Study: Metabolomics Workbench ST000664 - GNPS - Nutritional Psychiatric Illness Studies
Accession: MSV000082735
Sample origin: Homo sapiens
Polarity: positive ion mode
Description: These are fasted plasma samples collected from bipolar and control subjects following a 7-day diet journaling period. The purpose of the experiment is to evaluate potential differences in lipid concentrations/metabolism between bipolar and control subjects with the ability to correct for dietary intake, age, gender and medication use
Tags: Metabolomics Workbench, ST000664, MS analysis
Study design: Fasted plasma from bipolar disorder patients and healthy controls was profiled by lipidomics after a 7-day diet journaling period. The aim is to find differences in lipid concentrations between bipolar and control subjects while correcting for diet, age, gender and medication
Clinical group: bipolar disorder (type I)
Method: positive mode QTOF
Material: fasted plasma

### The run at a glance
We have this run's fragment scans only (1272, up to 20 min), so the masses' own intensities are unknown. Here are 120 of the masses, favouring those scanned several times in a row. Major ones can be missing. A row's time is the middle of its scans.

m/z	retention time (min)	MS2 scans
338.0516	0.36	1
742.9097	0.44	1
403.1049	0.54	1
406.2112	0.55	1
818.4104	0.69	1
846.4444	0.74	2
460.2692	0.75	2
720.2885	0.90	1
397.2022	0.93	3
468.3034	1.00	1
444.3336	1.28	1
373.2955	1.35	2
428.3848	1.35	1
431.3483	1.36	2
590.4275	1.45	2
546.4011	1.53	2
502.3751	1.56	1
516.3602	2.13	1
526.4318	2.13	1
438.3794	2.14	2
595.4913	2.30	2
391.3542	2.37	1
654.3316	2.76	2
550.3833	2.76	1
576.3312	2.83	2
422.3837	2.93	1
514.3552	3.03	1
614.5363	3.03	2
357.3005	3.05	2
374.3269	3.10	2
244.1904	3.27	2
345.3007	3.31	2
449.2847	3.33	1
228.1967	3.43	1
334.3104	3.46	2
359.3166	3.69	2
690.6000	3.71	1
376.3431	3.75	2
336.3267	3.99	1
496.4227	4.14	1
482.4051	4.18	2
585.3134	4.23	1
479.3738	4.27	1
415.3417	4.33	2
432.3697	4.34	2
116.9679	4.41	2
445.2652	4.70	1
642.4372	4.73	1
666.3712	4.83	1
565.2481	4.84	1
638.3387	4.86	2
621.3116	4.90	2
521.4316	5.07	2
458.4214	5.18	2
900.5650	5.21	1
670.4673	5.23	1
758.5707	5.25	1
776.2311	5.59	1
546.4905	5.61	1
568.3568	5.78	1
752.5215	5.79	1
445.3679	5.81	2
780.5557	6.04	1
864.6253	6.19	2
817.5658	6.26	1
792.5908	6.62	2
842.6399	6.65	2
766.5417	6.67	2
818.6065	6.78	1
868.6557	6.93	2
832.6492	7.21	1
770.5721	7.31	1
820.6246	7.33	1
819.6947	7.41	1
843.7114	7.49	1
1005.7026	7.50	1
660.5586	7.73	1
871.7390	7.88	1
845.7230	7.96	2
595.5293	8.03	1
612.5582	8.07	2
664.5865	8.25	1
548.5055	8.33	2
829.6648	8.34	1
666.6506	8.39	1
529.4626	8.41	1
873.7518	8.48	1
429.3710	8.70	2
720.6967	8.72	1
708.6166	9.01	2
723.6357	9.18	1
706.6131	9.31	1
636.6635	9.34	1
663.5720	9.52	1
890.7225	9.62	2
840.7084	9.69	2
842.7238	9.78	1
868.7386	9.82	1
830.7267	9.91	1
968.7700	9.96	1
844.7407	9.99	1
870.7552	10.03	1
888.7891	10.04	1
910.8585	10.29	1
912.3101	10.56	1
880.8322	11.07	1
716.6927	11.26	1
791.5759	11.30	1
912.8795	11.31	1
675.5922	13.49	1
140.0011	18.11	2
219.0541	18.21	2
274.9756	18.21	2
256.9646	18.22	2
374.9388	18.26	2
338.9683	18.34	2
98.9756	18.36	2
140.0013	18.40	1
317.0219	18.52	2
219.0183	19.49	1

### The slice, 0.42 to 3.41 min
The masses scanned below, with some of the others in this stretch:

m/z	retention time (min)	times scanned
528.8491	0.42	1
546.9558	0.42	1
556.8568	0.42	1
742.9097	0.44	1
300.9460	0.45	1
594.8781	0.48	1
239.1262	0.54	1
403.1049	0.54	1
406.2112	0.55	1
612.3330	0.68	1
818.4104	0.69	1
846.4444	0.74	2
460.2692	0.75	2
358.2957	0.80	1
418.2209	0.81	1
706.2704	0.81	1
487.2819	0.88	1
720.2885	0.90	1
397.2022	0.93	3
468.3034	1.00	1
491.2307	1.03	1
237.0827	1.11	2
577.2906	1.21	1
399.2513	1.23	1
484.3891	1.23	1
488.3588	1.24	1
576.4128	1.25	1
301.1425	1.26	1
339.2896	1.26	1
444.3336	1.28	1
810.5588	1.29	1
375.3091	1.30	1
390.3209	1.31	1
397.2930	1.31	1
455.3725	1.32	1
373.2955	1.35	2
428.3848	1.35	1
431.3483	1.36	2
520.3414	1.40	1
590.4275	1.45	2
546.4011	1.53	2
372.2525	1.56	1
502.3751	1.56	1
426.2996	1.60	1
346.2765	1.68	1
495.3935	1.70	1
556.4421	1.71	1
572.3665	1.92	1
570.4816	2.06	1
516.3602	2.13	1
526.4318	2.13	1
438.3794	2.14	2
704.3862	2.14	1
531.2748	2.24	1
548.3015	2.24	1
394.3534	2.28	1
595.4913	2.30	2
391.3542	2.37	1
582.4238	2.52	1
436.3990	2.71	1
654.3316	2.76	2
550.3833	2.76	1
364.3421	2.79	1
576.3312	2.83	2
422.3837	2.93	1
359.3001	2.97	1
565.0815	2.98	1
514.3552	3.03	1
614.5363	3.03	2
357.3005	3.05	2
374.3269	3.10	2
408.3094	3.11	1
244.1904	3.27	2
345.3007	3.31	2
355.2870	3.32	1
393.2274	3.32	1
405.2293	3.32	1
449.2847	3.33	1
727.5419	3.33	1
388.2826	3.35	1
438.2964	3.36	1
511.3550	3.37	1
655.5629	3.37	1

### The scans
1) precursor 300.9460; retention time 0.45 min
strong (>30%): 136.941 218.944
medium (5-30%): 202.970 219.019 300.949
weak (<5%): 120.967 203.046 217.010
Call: Likely inorganic or metal-containing ion. (p = 0.80)

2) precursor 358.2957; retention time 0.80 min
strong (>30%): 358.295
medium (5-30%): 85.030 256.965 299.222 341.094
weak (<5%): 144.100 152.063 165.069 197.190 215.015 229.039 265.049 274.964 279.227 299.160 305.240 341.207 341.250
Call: Ion formula C20H40NO4+; adduct and structure open.

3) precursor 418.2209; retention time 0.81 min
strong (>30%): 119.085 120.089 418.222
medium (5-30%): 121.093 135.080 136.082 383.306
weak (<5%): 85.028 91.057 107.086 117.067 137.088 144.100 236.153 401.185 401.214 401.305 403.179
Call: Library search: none. No formula scored well. Small ions: 119.085 C9H11+, 107.086 C8H11+.

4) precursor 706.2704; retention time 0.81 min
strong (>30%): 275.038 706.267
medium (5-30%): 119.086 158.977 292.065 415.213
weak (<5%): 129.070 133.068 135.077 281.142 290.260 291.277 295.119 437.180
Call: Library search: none. Ranked ion formulas (unconfirmed): C34H44NO15+ 0.33. Small ions: 119.086 C9H11+.

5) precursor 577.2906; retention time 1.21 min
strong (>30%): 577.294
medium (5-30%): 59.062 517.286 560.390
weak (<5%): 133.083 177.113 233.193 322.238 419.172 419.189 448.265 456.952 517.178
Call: Tentative composition C29H47NaO8P+. Another ion of the same compound would help confirm this.

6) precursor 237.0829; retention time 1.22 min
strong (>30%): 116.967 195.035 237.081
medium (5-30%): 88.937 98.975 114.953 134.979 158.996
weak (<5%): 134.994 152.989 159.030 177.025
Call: Likely inorganic or metal-containing ion. (p = 0.93)

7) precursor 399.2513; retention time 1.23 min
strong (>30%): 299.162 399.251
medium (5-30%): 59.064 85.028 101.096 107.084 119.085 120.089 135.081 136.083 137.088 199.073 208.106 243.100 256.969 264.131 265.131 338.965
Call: [M+H]+ of C18H39O7P, probably Tri(butoxyethyl)phosphate, CCCCOCCOP(=O)(OCCOCCCC)OCCOCCCC. (p = 0.80). Class: Organic phosphoric acids and derivatives.
Peak assignments:
  399.251: C18H40O7P+ (precursor)
  299.162: C12H28O6P+ from *OP(=O)(OCCOCCCC)OCCOCCCC
  243.100: C8H20O6P+
  199.073: C6H16O5P+
  135.081: C9H11O+
  119.085: C9H11+
  101.096: C6H13O+ from *CCOCCCC
  85.028: C4H5O2+
Structure candidates for C18H39O7P [M+H]+, most likely first:
  Tri(butoxyethyl)phosphate, CCCCOCCOP(=O)(OCCOCCCC)OCCOCCCC, p=0.80
  something else, p=0.20

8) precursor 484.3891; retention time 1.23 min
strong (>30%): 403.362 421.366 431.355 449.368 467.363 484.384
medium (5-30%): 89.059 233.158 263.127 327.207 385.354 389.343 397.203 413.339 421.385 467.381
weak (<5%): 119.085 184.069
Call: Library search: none. No formula scored well. Losses from the precursor: NH3 to 467.363. Small ions: 89.059 C4H9O2+.

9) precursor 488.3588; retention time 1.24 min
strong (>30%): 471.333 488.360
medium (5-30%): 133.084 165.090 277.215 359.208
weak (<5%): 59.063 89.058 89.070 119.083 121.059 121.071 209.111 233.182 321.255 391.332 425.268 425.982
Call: Likely formula C26H46O7 ([M+NH4]+, ion C26H50NO7+). (p = 0.92). Class: Benzene and substituted derivatives. A better scan would help confirm this.
Peak assignments:
  488.360: C26H50NO7+ (precursor)
  471.333: C26H47O7+ loss of NH3
  359.208: C18H31O7+
Structure candidates for C26H46O7 [M+NH4]+, most likely first:
  CC(C)(C)CC(C)(C)c1ccc(OCCOCCOCCOCCOCCOCCO)cc1, p=0.47
  something else, p=0.53

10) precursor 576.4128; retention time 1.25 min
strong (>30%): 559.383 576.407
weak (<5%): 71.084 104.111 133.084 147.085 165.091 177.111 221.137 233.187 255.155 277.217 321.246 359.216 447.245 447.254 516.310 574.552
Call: Likely formula C30H54O9 ([M+NH4]+, ion C30H58NO9+). A better scan would help confirm this. (p = 0.91).
Peak assignments:
  576.407: C30H58NO9+ (precursor)
  559.383: C30H55O9+ loss of NH3
  277.217: C18H29O2+
  221.137: C10H21O5+
  165.091: C10H13O2+
Structure candidates for C30H54O9 [M+NH4]+, most likely first:
  Anapoe-X-114, CC(C)(C)CC(C)(C)c1ccc(OCCOCCOCCOCCOCCOCCOCCOCCO)cc1, p=0.40
  CCCCCCCCc1ccc(OCCOCCOCCOCCOCCOCCOCCOCCO)cc1, p=0.26
  something else, p=0.34

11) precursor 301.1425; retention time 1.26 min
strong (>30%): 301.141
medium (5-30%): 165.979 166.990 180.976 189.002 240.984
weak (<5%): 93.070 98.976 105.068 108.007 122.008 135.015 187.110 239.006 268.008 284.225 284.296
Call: Tentative composition C16H22NaO4+.

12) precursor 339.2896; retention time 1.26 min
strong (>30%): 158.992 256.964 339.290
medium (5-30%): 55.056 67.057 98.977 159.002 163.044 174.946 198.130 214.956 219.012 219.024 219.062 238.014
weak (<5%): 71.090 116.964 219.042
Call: Tentative composition C21H39O3+. Another ion of the same compound would help confirm this.

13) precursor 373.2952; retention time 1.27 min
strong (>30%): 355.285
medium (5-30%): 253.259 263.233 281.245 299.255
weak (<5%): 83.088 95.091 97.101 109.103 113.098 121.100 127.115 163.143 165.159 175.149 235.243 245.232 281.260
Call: A weak lead: MG 18:1;O, C21H40O5, [M+H]+. A better scan would help confirm this. (p = 0.55).
Peak assignments:
  355.285: C21H39O4+ loss of H2O
  97.101: C7H13+

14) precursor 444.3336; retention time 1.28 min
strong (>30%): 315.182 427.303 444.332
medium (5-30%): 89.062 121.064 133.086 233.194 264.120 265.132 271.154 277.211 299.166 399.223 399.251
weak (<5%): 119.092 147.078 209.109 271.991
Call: Tentatively CC(C)(C)CC(C)(C)c1ccc(OCCOCCOCCOCCOCCO)cc1 (C24H42O6, [M+NH4]+). (p = 0.70). Class: Benzene and substituted derivatives. A better scan would help confirm this.
Peak assignments:
  444.332: C24H46NO6+ (precursor)
  427.303: C24H43O6+ loss of NH3
  315.182: C16H27O6+
  271.154: C14H23O5+
  121.064: C8H9O+
Structure candidates for C24H42O6 [M+NH4]+, most likely first:
  CC(C)(C)CC(C)(C)c1ccc(OCCOCCOCCOCCOCCO)cc1, p=0.70
  CCCCCC(C)(C)c1ccc(OCCOCCOCCOCCOCCO)cc1, p=0.03
  something else, p=0.27

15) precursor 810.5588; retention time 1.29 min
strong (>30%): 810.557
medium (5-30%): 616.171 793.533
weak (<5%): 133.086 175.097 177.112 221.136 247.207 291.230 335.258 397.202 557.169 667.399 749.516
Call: Tentative composition C41H80NO14+. A better scan would help confirm this.

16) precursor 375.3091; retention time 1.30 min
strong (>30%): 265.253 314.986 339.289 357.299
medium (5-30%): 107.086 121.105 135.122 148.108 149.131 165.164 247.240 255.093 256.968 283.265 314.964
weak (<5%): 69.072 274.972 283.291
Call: Tentative composition C21H43O5+. Another ion of the same compound would help confirm this. (p = 0.90).
Peak assignments:
  357.299: C21H41O4+ loss of H2O
  339.289: C21H39O3+ loss of 2 H2O
  283.265: C18H35O2+ loss of C3H8O3
  265.253: C18H33O+
  165.164: C12H21+
  107.086: C8H11+

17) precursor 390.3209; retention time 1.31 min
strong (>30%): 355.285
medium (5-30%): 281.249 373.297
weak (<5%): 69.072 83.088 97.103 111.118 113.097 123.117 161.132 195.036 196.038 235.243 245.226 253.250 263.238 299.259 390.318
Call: Comes out with scan 13, and together they fit one molecule, C21H40O5, as [M+H]+ there and [M+NH4]+ here. The ion is then C21H44NO5+.
Peak assignments:
  390.318: C21H44NO5+ (precursor)
  373.297: C21H41O5+ loss of NH3
  355.285: C21H39O4+ loss of H2O + NH3
  299.259: C18H35O3+ loss of C3H9NO2
  281.249: C18H33O2+

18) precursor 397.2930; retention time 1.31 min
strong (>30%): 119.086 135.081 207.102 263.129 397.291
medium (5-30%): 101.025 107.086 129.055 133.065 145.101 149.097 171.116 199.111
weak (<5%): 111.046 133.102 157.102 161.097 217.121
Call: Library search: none. No formula scored well. Small ions: 157.102 C12H13+, 145.101 C11H13+, 133.102 C10H13+, 119.086 C9H11+, 107.086 C8H11+.

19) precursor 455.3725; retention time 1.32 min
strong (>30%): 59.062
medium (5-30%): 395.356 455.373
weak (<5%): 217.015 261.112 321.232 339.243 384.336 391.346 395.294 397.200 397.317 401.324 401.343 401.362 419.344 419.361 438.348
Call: Tentative composition C27H51O5+. Another ion of the same compound would help confirm this. Some main peaks are unassigned, so the spectrum may be mixed.

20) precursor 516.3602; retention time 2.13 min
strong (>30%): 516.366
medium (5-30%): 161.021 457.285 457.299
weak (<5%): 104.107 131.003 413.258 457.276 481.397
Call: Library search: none. No formula scored well. Losses from the precursor: C3H9N to 457.285. Small ions: 104.107 C5H14NO+.

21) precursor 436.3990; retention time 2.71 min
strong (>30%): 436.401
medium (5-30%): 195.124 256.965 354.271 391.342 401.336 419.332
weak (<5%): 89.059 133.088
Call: [M+NH4]+ of C24H50O5; a weak lead is 2-[2-[2-(2-hexadecoxyethoxy)ethoxy]ethoxy]ethanol, CCCCCCCCCCCCCCCCOCCOCCOCCOCCO or something close to it. (p = 0.63).
Peak assignments:
  436.401: C24H54NO5+ (precursor)
  391.342: C22H47O5+ loss of C2H7N
  195.124: C8H19O5+

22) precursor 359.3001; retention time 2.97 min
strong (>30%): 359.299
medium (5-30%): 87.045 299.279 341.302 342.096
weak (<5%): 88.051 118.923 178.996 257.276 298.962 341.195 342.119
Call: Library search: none. No formula scored well. Losses from the precursor: C2H4O2 to 299.279. Small ions: 87.045 C4H7O2+.

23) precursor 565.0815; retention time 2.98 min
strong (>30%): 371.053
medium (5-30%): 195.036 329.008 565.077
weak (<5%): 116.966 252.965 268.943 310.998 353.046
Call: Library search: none. Ranked ion formulas (unconfirmed): C16H27N2O16P2+ 0.11.

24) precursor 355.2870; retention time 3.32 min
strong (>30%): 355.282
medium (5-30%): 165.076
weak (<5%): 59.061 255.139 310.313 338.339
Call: Tentative composition C21H39O4+. A better scan would help confirm this.

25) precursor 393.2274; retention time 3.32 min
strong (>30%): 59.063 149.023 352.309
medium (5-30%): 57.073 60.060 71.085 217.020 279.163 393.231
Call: Tentative composition C22H33O6+. A better scan would help confirm this.

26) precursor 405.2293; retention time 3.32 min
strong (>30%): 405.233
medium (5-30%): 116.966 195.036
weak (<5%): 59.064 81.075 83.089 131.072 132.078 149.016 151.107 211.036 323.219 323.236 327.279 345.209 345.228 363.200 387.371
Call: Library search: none. No formula scored well. Losses from the precursor: C2H4O2 to 345.209. Small ions: 151.107 C5H15N2O3+.

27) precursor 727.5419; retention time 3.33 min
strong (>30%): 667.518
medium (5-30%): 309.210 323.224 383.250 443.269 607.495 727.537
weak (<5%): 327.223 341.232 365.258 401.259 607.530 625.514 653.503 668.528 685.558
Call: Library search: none. Ranked ion formulas (unconfirmed): C40H76N2O7P+ 0.11. Losses from the precursor: C2H4O2 to 667.518.

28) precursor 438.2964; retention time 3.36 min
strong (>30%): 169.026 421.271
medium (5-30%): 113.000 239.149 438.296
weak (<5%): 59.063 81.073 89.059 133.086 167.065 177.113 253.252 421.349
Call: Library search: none. Ranked ion formulas (unconfirmed): C21H45NO6P+ 0.62. If C21H45NO6P+: peaks explained: 421.271 C21H42O6P+, 169.026 C4H10O5P+, 113.000 CH6O4P+. Losses from the precursor: NH3 to 421.271.

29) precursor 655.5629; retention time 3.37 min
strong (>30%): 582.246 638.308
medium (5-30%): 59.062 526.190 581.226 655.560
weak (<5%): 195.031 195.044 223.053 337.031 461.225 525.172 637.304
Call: Tentative composition C38H75N2O6+. Another ion of the same compound would help confirm this. Some main peaks are unassigned, so the spectrum may be mixed.

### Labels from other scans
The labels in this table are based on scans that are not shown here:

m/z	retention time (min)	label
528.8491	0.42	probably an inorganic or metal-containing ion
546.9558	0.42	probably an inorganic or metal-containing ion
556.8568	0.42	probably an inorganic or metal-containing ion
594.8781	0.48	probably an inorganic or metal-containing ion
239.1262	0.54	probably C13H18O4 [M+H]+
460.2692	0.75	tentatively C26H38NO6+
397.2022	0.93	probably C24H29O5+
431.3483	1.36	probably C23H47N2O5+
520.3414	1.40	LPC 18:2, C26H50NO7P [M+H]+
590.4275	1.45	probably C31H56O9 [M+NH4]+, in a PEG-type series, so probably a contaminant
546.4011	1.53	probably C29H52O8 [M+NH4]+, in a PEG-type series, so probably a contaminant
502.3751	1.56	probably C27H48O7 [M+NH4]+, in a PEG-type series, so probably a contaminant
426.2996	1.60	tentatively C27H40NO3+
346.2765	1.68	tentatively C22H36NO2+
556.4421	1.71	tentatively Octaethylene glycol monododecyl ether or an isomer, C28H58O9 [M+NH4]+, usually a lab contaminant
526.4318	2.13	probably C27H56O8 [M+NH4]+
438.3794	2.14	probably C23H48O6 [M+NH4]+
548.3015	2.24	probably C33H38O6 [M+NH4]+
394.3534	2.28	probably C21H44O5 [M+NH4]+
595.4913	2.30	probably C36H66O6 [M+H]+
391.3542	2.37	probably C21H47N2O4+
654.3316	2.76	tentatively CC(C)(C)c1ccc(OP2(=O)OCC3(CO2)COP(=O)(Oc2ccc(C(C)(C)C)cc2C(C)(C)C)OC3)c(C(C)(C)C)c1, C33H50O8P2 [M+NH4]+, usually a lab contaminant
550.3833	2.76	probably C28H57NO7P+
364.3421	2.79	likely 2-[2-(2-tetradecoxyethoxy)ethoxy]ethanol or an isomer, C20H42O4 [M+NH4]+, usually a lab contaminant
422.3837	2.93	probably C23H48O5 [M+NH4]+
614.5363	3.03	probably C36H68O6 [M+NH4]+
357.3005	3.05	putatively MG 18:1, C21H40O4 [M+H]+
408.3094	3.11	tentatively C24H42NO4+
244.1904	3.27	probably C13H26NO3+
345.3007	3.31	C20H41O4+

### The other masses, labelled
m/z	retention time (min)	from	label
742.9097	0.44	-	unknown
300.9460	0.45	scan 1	probably an inorganic or metal-containing ion
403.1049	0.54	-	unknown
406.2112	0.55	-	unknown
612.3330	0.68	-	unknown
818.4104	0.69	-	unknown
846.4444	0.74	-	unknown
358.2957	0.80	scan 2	probably C20H40NO4+
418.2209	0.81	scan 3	unknown
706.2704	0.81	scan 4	unknown
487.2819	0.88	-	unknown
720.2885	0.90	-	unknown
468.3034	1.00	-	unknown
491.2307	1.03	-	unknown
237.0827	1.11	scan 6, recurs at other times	probably an inorganic or metal-containing ion (perhaps background, or a peak's tail)
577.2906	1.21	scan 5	tentatively C29H47NaO8P+
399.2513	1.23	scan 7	likely Tri(butoxyethyl)phosphate, C18H39O7P [M+H]+, usually a lab contaminant
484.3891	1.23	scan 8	unknown
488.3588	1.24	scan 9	probably C26H46O7 [M+NH4]+
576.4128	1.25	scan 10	probably C30H54O9 [M+NH4]+
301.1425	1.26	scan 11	tentatively C16H22NaO4+
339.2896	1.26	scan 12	tentatively C21H39O3+
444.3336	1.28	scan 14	tentatively CC(C)(C)CC(C)(C)c1ccc(OCCOCCOCCOCCOCCO)cc1, C24H42O6 [M+NH4]+, usually a lab contaminant
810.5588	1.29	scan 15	tentatively C41H80NO14+
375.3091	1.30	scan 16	tentatively C21H43O5+
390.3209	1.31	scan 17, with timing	probably [M+NH4]+ of the molecule that gives 373.2955 (tentatively MG 18:1;O)
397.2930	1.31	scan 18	unknown
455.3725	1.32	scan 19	tentatively C27H51O5+ (the spectrum may be mixed)
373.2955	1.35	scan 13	tentatively MG 18:1;O, C21H40O5 [M+H]+
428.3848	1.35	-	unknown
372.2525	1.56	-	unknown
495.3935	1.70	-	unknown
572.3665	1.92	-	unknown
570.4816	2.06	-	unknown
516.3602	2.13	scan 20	unknown
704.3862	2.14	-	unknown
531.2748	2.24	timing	probably [M+H]+ of the molecule that gives 548.3015 (C33H38O6)
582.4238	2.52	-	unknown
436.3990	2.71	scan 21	tentatively 2-[2-[2-(2-hexadecoxyethoxy)ethoxy]ethoxy]ethanol or an isomer, C24H50O5 [M+NH4]+, usually a lab contaminant
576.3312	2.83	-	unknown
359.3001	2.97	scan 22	unknown
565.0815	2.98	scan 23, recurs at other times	unknown (perhaps background, or a peak's tail)
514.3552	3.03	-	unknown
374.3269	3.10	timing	probably [M+NH4]+ of the molecule that gives 357.3005 (putatively MG 18:1)
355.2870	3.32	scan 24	tentatively C21H39O4+
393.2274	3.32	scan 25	tentatively C22H33O6+
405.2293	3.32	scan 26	unknown
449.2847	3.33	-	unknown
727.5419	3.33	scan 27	unknown
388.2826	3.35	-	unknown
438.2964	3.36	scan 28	unknown
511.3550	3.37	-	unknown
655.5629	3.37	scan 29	tentatively C38H75N2O6+ (the spectrum may be mixed)

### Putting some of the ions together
- At 1.35 min, 2 masses probably come from one molecule, tentatively MG 18:1;O (C21H40O5): 373.2955 [M+H]+ and 390.3209 [M+NH4]+.
- At 2.24 min, 2 masses probably come from one molecule, C33H38O6: 548.3015 [M+NH4]+ and 531.2748 [M+H]+.
- At 3.05 min, 2 masses probably come from one molecule, putatively MG 18:1 (C21H40O4): 357.3005 [M+H]+ and 374.3269 [M+NH4]+.